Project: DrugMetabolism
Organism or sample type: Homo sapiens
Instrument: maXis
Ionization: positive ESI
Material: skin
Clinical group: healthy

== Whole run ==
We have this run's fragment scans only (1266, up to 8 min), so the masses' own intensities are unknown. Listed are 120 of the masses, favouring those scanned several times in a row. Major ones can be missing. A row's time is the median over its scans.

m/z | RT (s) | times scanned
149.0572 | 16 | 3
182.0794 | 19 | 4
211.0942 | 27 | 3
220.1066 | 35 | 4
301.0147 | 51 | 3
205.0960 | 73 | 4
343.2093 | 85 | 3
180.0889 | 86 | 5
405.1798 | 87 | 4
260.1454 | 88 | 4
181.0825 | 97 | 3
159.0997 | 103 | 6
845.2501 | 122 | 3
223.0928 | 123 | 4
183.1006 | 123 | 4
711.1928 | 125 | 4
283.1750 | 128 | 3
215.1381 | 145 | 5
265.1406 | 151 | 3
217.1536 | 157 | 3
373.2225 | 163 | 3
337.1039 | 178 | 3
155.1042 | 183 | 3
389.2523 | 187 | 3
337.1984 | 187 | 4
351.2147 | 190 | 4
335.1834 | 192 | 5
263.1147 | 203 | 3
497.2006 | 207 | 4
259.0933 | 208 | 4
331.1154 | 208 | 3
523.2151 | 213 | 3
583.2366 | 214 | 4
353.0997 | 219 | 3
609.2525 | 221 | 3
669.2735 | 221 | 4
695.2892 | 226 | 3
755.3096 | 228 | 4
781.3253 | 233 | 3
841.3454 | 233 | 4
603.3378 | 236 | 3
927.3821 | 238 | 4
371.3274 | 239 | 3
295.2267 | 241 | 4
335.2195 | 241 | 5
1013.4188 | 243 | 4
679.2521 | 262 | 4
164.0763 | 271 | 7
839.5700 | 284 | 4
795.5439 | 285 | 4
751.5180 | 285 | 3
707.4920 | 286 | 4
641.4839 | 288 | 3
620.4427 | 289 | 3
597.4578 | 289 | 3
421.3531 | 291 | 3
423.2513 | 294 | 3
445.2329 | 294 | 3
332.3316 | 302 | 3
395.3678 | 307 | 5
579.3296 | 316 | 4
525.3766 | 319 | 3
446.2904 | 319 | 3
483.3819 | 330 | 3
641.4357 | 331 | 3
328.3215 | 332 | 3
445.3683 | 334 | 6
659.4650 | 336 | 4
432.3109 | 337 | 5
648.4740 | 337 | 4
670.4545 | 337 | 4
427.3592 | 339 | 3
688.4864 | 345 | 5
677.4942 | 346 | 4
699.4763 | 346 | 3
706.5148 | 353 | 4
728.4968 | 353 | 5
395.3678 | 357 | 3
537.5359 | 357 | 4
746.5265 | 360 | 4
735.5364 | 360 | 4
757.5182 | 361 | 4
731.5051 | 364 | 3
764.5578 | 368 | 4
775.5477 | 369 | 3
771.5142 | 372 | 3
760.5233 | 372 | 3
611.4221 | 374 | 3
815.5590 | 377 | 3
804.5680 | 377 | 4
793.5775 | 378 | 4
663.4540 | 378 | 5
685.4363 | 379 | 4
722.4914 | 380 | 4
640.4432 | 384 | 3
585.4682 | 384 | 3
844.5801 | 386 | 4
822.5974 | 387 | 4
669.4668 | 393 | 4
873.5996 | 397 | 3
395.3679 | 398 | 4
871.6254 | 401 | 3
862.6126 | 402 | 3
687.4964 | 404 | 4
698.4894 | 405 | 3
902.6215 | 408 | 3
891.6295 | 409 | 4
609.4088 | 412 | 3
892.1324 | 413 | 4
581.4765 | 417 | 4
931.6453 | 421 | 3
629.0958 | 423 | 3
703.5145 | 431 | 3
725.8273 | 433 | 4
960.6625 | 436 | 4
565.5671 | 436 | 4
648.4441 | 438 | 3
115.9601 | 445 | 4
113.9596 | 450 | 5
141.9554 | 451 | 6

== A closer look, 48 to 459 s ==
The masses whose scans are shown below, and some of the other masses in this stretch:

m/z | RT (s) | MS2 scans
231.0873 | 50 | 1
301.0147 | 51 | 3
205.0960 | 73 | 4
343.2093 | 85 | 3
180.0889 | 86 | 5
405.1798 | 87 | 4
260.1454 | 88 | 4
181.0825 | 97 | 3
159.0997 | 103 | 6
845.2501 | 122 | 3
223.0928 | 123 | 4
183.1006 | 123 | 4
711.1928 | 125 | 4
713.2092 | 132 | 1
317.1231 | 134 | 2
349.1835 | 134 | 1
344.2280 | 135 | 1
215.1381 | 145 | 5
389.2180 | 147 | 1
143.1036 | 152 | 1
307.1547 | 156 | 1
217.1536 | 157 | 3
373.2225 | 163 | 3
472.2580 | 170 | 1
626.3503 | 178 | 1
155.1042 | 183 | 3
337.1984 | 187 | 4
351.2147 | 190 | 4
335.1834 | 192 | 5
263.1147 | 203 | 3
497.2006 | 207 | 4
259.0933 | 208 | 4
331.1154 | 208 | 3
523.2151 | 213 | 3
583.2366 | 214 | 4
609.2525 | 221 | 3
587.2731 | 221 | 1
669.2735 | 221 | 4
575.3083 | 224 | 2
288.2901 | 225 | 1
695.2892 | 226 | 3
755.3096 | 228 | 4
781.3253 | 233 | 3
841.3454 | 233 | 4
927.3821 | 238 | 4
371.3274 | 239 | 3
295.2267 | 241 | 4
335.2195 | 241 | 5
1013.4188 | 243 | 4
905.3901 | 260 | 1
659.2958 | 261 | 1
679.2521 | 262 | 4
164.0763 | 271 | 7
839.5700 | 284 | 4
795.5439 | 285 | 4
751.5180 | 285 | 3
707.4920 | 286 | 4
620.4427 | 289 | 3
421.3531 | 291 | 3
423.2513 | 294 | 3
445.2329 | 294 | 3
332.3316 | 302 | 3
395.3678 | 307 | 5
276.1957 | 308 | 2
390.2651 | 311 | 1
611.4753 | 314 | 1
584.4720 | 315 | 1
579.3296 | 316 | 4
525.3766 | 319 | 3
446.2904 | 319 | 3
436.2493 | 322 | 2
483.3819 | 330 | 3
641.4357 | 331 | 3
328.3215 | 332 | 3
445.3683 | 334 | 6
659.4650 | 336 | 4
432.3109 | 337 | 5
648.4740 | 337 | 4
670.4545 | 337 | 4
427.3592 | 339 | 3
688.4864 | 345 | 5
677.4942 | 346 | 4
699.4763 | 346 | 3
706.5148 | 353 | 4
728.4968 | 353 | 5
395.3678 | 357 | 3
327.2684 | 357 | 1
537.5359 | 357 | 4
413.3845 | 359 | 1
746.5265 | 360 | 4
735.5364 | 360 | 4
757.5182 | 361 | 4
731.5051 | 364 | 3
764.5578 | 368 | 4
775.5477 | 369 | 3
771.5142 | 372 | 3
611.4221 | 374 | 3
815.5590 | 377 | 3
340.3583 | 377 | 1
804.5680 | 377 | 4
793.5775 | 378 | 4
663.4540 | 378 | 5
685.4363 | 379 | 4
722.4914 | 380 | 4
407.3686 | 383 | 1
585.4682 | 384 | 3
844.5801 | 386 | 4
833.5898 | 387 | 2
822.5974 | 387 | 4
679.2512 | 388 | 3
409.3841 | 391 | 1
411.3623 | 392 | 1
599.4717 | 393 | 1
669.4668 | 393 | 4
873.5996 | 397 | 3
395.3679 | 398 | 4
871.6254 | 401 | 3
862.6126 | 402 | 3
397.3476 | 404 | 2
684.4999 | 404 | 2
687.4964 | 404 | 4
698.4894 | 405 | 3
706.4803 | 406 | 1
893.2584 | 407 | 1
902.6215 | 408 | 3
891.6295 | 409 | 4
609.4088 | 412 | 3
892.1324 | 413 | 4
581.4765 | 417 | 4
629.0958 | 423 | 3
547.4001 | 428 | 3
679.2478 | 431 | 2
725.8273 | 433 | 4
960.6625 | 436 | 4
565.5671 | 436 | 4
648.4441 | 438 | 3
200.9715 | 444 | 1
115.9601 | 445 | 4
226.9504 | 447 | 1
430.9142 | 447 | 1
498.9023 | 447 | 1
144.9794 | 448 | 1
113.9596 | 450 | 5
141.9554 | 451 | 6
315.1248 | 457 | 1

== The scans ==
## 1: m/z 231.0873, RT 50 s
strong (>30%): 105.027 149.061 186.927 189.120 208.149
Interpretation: Best ion formula, uncertain: C10H15O6+. Possibly formed in the source.

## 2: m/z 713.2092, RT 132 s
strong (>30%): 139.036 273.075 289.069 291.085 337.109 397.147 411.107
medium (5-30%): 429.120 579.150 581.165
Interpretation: Ion C35H37O16+, likely [M+H]+ of C35H36O16; structure open. Estimated probability 0.86.
Annotated peaks:
  273.075 = C15H13O5+
  289.069 = C15H13O6+
  291.085 = C15H15O6+
  397.147 = C19H25O9+
  579.150 = C30H27O12+
  581.165 = C30H29O12+

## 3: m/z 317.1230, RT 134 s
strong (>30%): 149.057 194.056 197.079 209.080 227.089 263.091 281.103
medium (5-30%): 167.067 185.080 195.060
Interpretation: Ion C14H21O8+, likely [M+H]+ of C14H20O8; structure open. Estimated probability 0.88.
Annotated peaks:
  185.080 = C9H13O4+
  197.079 = C10H13O4+
  209.080 = C11H13O4+
  227.089 = C11H15O5+ loss of C3H6O3
  263.091 = C14H15O5+ loss of 3 H2O
  281.103 = C14H17O6+ loss of 2 H2O

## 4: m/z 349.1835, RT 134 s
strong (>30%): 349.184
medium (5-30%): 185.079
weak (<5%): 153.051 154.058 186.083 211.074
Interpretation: Likely heptaethylene glycol, OCCOCCOCCOCCOCCOCCOCCO (C14H30O8, [M+Na]+). This ion alone may not settle the call. Estimated probability 0.86.

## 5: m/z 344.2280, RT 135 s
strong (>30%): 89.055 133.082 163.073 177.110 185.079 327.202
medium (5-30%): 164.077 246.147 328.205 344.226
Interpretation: Comes out with scan 4, and together they fit one molecule, C14H30O8, as [M+Na]+ there and [M+NH4]+ here. Likely heptaethylene glycol, OCCOCCOCCOCCOCCOCCOCCO (C14H30O8, [M+NH4]+). Estimated probability 0.88. Likely class: Organooxygen compounds.
Annotated peaks:
  163.073 = C10H11O2+
  177.110 = C8H17O4+ (*CCOCCOCCOCCO)
  185.079 = C9H13O4+
  327.202 = C14H31O8+ loss of NH3
  344.226 = precursor
Possible structures for C14H30O8 [M+NH4]+ (probability):
  heptaethylene glycol, OCCOCCOCCOCCOCCOCCOCCO, p=88%
  other, p=12%

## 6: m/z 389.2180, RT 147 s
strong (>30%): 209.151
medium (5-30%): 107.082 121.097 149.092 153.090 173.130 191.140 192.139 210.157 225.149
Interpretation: Ion C19H33O8+, likely [M+H]+ of C19H32O8; structure open. Estimated probability 0.91. Likely class: Fatty Acyls. A better scan would help confirm this.
Annotated peaks:
  153.090 = C9H13O2+
  209.151 = C13H21O2+
  225.149 = C13H21O3+

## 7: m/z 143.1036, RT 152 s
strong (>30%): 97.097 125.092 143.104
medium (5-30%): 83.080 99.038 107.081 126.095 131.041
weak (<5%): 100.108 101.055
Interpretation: Neutral losses: H2O to 125.092, 2 H2O to 107.081, CH2O2 to 97.097.

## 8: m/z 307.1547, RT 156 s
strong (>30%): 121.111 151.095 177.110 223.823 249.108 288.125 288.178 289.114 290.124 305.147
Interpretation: Best ion formula, uncertain: C17H23O5+. A better scan would help confirm this.

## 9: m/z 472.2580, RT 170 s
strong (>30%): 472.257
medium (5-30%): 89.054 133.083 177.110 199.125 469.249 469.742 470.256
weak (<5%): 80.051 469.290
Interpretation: By mass alone: 80.051 C5H6N+.

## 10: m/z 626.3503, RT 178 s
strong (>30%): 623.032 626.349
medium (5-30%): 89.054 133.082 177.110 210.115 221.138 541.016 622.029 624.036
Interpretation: Best ion formula, uncertain: C32H52NO11+. A better scan would help confirm this. Much of the strong signal is not assigned to this ion.

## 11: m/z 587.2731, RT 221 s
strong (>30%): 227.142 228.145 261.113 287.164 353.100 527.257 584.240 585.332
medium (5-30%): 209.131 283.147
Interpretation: Best ion formula, uncertain: C28H43O13+. This ion alone may not settle the call. Much of the strong signal is not assigned to this ion.

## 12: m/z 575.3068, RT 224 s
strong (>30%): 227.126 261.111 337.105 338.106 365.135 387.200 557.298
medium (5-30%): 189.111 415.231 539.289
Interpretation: The ion is C28H47O12+. A better scan would help confirm this.

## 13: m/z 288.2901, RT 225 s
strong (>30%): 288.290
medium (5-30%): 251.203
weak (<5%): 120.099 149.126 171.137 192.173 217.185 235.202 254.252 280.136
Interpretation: Best ion formula, uncertain: C17H38NO2+. A better scan would help confirm this.

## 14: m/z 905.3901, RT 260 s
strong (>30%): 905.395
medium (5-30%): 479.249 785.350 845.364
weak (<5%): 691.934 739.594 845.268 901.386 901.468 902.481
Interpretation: Neutral losses: C2H4O2 to 845.364.

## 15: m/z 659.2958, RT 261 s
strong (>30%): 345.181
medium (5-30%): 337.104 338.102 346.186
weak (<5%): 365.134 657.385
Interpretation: Candidate ion formulas, none certain: C35H48O10P+, score 0.08.

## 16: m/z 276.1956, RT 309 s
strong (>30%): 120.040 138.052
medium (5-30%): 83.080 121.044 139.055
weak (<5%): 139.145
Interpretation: The ion is C17H26NO2+. Much of the strong signal is not assigned to this ion.

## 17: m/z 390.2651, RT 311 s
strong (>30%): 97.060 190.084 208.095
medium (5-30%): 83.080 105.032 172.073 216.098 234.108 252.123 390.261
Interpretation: Best ion formula, uncertain: C23H36NO4+. Estimated probability 0.58.
Annotated peaks:
  105.032 = C7H5O+
  190.084 = C11H12NO2+
  208.095 = C11H14NO3+
  252.123 = C13H18NO4+
  390.261 = precursor

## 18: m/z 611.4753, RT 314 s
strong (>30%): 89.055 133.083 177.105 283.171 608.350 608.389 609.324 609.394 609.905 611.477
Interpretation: Best ion formula, uncertain: C32H67O10+. A better scan would help confirm this. Much of the strong signal is not assigned to this ion.

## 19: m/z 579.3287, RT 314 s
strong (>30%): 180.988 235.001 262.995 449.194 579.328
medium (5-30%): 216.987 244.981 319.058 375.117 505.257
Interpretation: Best ion formula, uncertain: C28H52O10P+. Estimated probability 0.67.
Annotated peaks:
  180.988 = C4H6O6P+
  216.987 = C7H6O6P+
  244.981 = C8H6O7P+
  449.194 = C20H34O9P+
  505.257 = C24H42O9P+ loss of C4H10O
  579.328 = precursor

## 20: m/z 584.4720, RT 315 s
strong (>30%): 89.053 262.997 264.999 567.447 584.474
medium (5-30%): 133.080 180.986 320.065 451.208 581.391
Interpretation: Best ion formula, uncertain: C30H66NO9+. A better scan would help confirm this.

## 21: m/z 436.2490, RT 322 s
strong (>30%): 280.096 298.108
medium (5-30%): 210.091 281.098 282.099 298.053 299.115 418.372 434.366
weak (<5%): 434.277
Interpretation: Best ion formula, uncertain: C27H34NO4+. Estimated probability 0.72.
Annotated peaks:
  210.091 = C14H12NO+
  280.096 = C17H14NO3+
  298.108 = C17H16NO4+
Possible structures for C27H33NO4 [M+H]+ (probability):
  COc1ccc(N2C(=O)c3ccccc3C2CC(=O)OC2CC(C)CCC2C(C)C)cc1, p=18%
  CC1CCC(C(C)C)C(OC(=O)c2cccc(N3C(=O)C4C5C=CC(CC5)C4C3=O)c2)C1 (in silico), p=8%
  other, p=74%

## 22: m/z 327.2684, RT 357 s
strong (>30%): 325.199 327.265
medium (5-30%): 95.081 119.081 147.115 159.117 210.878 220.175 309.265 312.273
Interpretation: Best ion formula, uncertain: C23H35O+. Possibly formed in the source. Much of the strong signal is not assigned to this ion.

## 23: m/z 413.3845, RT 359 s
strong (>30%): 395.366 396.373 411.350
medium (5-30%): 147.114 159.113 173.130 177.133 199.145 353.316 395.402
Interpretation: Unknown.

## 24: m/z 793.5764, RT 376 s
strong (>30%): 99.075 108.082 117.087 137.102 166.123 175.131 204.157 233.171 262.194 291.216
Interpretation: Best ion formula, uncertain: C44H83NaO8P+. This ion alone may not settle the call.

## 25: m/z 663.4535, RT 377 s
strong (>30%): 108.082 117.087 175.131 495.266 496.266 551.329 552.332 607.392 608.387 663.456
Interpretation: [M+H]+ of C42H63O4P; best candidate, uncertain: Tris(2,4-di-tert-butylphenyl)phosphate, CC(C)(C)c1ccc(OP(=O)(Oc2ccc(C(C)(C)C)cc2C(C)(C)C)Oc2ccc(C(C)(C)C)cc2C(C)(C)C)c(C(C)(C)C)c1.

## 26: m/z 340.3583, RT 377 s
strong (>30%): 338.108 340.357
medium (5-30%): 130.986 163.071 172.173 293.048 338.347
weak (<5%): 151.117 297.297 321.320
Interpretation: Best ion formula, uncertain: C22H46NO+. A better scan would help confirm this.

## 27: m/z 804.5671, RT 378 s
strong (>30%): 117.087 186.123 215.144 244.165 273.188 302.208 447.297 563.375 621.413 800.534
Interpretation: Best ion formula, uncertain: C45H79N3O7P+. This ion alone may not settle the call. Estimated probability 0.60.
Annotated peaks:
  186.123 = C8H16N3O2+
  215.144 = C15H19O+
  244.165 = C11H22N3O3+
  563.375 = C28H56N2O7P+

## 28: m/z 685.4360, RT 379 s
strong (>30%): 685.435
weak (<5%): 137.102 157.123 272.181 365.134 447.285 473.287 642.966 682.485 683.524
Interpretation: Appears at about the same time as scan 25, and together they fit one molecule, C42H63O4P, as [M+H]+ there and [M+Na]+ here. That would make the ion C42H63NaO4P+.

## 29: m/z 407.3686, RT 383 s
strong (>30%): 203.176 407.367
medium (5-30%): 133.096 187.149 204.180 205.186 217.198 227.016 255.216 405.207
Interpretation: The ion is C30H47+. A better scan would help confirm this.

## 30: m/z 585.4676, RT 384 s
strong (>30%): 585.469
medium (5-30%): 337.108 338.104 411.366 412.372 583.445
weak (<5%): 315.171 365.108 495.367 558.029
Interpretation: Best ion formula, uncertain: C32H66NaO7+. This ion alone may not settle the call.

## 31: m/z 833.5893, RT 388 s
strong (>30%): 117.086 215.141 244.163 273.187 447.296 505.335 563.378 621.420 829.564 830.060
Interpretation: Best ion formula, uncertain: C48H83NO8P+. The selected precursor is its M+1 isotope peak.

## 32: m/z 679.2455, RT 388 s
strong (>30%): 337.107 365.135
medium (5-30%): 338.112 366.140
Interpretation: Unassigned.

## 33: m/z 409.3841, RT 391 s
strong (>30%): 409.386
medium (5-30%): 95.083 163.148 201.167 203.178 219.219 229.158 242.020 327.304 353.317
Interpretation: Best ion formula, uncertain: C30H49+. A better scan would help confirm this.

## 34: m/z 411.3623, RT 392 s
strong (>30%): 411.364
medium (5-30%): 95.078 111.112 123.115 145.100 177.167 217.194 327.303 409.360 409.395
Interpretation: Best ion formula, uncertain: C29H47O+. A better scan would help confirm this.

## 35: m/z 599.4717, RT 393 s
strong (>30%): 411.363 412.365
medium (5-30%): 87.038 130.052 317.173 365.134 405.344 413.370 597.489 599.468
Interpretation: Best ion formula, uncertain: C38H63O5+. A better scan would help confirm this. Estimated probability 0.72.
Annotated peaks:
  317.173 = C19H25O4+
  411.363 = C29H47O+
  599.468 = precursor
Possible structures for C38H62O5 [M+H]+ (probability):
  CCC(CCC(C)C1CCC2C3C(=O)C=C4CC(OC(=O)CCCCCCCC(=O)O)CCC4(C)C3CCC12C)C(C)C (in silico), p=10%
  other, p=90%

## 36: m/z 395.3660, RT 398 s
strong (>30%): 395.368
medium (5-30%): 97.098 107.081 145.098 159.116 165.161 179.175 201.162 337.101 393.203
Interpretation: Best ion formula, uncertain: C29H47+. A better scan would help confirm this.

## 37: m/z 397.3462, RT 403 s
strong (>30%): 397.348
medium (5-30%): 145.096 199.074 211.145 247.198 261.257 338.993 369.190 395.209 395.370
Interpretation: Best ion formula, uncertain: C28H45O+. A better scan would help confirm this.

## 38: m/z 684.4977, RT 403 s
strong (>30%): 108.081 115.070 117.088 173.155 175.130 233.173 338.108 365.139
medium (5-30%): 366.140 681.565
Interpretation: By mass alone: 173.155 C10H21O2+, 108.081 C7H10N+.

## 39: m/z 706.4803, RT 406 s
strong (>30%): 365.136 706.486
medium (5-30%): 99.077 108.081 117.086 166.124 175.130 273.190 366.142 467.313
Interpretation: By mass alone: 166.124 C10H16NO+, 108.081 C7H10N+.

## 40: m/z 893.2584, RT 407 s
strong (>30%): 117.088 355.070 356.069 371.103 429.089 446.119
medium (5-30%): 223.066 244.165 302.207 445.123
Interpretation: Likely siloxane background ion. A better scan would help confirm this. Estimated probability 0.93.

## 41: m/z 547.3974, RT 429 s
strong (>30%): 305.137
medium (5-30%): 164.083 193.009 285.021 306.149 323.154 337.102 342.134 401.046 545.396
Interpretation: Ion C33H55O6+, likely [M+H]+ of C33H54O6; structure open. Estimated probability 0.82. Likely class: Benzene and substituted derivatives.
Annotated peaks:
  305.137 = C17H21O5+

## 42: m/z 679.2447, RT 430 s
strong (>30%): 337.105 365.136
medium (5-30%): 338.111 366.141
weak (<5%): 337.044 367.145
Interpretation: Unassigned.

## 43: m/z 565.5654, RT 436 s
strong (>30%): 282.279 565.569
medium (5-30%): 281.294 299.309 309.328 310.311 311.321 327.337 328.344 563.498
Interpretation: Best ion formula, uncertain: C36H73N2O2+.

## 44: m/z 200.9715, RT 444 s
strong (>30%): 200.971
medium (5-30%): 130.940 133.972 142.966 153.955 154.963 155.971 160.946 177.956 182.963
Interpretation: Likely inorganic or metal-containing ion. A better scan would help confirm this. Estimated probability 0.78.

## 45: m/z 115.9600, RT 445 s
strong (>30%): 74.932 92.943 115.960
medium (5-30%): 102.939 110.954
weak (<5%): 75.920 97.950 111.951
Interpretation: Likely inorganic or metal-containing ion. Estimated probability 0.80.

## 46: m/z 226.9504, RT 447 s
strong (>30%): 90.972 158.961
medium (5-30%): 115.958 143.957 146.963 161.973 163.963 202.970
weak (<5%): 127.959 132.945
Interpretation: Likely salt cluster ion. Estimated probability 0.80.

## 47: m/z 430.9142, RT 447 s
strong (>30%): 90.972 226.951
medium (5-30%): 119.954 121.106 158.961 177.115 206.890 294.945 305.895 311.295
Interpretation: Likely salt cluster ion. Estimated probability 0.80.

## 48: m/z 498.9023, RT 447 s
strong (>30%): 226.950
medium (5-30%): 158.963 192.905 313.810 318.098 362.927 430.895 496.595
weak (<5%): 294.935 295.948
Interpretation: Likely salt cluster ion. Estimated probability 0.80.

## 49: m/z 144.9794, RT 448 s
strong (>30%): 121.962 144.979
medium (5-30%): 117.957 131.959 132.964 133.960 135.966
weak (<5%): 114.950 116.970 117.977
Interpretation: Likely inorganic or metal-containing ion. A better scan would help confirm this. Estimated probability 0.78.

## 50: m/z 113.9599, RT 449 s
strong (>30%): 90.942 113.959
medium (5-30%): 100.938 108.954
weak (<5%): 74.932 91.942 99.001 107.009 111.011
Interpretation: Likely inorganic or metal-containing ion. Estimated probability 0.80.

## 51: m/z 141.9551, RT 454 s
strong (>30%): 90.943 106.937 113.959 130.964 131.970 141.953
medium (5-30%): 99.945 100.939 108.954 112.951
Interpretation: Likely inorganic or metal-containing ion. Estimated probability 0.80.

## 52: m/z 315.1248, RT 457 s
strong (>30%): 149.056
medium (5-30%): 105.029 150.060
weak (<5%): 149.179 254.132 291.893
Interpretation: Best ion formula, uncertain: C18H19O5+. A better scan would help confirm this. Much of the strong signal is not assigned to this ion.

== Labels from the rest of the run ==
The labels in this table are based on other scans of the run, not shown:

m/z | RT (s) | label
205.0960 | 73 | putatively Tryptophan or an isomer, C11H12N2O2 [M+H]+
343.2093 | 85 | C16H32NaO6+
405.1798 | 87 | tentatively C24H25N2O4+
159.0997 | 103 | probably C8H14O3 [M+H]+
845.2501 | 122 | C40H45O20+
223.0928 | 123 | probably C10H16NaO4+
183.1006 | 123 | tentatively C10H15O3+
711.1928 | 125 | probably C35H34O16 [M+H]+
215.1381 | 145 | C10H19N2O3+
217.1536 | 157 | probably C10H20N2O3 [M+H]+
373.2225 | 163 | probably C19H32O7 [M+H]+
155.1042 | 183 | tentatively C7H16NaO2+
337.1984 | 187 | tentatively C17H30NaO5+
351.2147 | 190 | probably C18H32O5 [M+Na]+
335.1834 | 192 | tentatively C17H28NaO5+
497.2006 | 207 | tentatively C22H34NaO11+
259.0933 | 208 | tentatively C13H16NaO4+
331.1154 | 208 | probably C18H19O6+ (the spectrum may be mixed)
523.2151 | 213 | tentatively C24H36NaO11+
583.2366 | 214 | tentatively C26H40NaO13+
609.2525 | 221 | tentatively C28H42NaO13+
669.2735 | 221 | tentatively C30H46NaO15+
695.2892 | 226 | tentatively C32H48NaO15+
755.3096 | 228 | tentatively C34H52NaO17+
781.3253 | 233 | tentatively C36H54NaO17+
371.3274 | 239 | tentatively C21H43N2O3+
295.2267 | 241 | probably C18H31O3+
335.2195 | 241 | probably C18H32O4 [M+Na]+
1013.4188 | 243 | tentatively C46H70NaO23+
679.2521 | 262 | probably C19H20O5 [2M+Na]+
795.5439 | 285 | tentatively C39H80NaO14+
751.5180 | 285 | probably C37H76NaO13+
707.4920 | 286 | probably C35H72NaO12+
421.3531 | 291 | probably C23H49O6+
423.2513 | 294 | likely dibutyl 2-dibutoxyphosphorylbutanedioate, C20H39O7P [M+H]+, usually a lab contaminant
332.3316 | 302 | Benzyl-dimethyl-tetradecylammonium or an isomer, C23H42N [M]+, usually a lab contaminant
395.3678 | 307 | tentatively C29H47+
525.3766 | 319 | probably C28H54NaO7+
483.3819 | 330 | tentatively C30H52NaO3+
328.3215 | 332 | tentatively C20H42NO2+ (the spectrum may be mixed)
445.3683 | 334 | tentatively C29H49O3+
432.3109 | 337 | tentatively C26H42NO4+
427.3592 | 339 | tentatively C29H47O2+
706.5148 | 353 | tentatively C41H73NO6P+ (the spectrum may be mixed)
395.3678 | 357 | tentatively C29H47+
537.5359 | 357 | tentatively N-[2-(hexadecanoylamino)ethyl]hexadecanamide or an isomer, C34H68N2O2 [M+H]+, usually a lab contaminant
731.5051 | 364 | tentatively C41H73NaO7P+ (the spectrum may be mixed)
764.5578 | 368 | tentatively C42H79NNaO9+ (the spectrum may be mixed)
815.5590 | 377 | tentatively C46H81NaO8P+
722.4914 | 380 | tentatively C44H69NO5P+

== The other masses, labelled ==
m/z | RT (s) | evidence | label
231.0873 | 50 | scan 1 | tentatively C10H15O6+
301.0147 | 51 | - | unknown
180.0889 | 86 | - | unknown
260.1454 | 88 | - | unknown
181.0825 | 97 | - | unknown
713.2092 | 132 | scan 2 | probably C35H36O16 [M+H]+
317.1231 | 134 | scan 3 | probably C14H20O8 [M+H]+
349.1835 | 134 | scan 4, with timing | probably [M+Na]+ of the molecule that gives 344.2280 (likely heptaethylene glycol), usually a lab contaminant
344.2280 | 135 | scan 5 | likely heptaethylene glycol, C14H30O8 [M+NH4]+, usually a lab contaminant
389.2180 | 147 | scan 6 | probably C19H32O8 [M+H]+
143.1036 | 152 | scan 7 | unknown
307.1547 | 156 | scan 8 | tentatively C17H23O5+
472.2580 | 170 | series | probably a PEG-type polymer or detergent, in a series with steps of C2H4O
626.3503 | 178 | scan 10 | tentatively C32H52NO11+ (the spectrum may be mixed), in a PEG-type series, so probably a contaminant
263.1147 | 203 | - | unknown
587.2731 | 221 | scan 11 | tentatively C28H43O13+ (the spectrum may be mixed)
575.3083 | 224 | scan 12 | probably C28H47O12+
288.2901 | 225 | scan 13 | tentatively C17H38NO2+
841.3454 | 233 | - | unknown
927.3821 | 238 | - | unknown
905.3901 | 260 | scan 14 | unknown
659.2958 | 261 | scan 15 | unknown
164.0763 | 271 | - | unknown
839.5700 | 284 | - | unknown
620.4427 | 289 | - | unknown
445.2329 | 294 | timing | probably [M+Na]+ of the molecule that gives 423.2513 (likely dibutyl 2-dibutoxyphosphorylbutanedioate), usually a lab contaminant
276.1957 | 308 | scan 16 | probably C17H26NO2+ (the spectrum may be mixed)
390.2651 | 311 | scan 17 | tentatively C23H36NO4+
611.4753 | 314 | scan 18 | tentatively C32H67O10+ (the spectrum may be mixed)
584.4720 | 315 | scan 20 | tentatively C30H66NO9+
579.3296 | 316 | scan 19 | tentatively C28H52O10P+
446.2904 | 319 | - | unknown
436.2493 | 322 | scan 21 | tentatively C27H34NO4+
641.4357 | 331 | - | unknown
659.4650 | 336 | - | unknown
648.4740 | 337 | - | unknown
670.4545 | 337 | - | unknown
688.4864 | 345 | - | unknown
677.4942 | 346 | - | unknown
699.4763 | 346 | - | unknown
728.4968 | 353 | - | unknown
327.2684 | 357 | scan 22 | tentatively C23H35O+ (the spectrum may be mixed)
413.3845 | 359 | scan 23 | unknown
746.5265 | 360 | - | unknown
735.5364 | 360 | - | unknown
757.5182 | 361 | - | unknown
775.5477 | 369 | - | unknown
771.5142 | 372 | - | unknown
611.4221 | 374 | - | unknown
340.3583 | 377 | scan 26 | tentatively C22H46NO+
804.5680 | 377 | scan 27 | tentatively C45H79N3O7P+
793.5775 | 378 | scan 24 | tentatively C44H83NaO8P+
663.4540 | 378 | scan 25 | tentatively Tris(2,4-di-tert-butylphenyl)phosphate, C42H63O4P [M+H]+, usually a lab contaminant
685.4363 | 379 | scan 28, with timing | probably [M+Na]+ of the molecule that gives 663.4540 (tentatively Tris(2,4-di-tert-butylphenyl)phosphate), usually a lab contaminant
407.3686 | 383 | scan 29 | probably C30H47+
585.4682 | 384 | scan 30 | tentatively C32H66NaO7+
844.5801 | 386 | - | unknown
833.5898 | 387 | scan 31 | perhaps an isotope peak of C48H83NO8P+
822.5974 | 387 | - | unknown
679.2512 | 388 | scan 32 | unknown
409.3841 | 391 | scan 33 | tentatively C30H49+
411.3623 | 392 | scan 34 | tentatively C29H47O+
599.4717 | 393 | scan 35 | tentatively C38H63O5+
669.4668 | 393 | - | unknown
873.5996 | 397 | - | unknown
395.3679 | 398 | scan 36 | tentatively C29H47+
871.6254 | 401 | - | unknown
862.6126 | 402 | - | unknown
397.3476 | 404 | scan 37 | tentatively C28H45O+
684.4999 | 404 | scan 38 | unknown
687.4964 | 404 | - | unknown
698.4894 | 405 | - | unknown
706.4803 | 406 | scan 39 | unknown
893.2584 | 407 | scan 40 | probably a siloxane background ion
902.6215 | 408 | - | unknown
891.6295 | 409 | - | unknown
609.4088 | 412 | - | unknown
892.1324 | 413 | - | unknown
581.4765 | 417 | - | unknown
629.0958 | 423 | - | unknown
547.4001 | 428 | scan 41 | probably C33H54O6 [M+H]+
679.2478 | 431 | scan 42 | unknown
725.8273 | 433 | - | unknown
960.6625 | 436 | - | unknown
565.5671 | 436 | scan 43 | tentatively C36H73N2O2+
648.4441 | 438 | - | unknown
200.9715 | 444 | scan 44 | probably an inorganic or metal-containing ion
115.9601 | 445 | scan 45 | probably an inorganic or metal-containing ion
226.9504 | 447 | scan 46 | probably a salt cluster ion
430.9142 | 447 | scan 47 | probably a salt cluster ion
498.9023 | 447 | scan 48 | probably a salt cluster ion
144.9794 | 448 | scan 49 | probably an inorganic or metal-containing ion
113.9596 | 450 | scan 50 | probably an inorganic or metal-containing ion
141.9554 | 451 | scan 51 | probably an inorganic or metal-containing ion
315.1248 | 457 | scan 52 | tentatively C18H19O5+ (the spectrum may be mixed)

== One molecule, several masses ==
- At 135 s, 2 masses probably come from one molecule, likely heptaethylene glycol (C14H30O8), usually a lab contaminant: 344.2280 [M+NH4]+ and 349.1835 [M+Na]+.
- At 294 s, 2 masses probably come from one molecule, likely dibutyl 2-dibutoxyphosphorylbutanedioate (C20H39O7P), usually a lab contaminant: 423.2513 [M+H]+ and 445.2329 [M+Na]+.
- At 378 s, 2 masses probably come from one molecule, tentatively Tris(2,4-di-tert-butylphenyl)phosphate (C42H63O4P), usually a lab contaminant: 663.4540 [M+H]+ and 685.4363 [M+Na]+.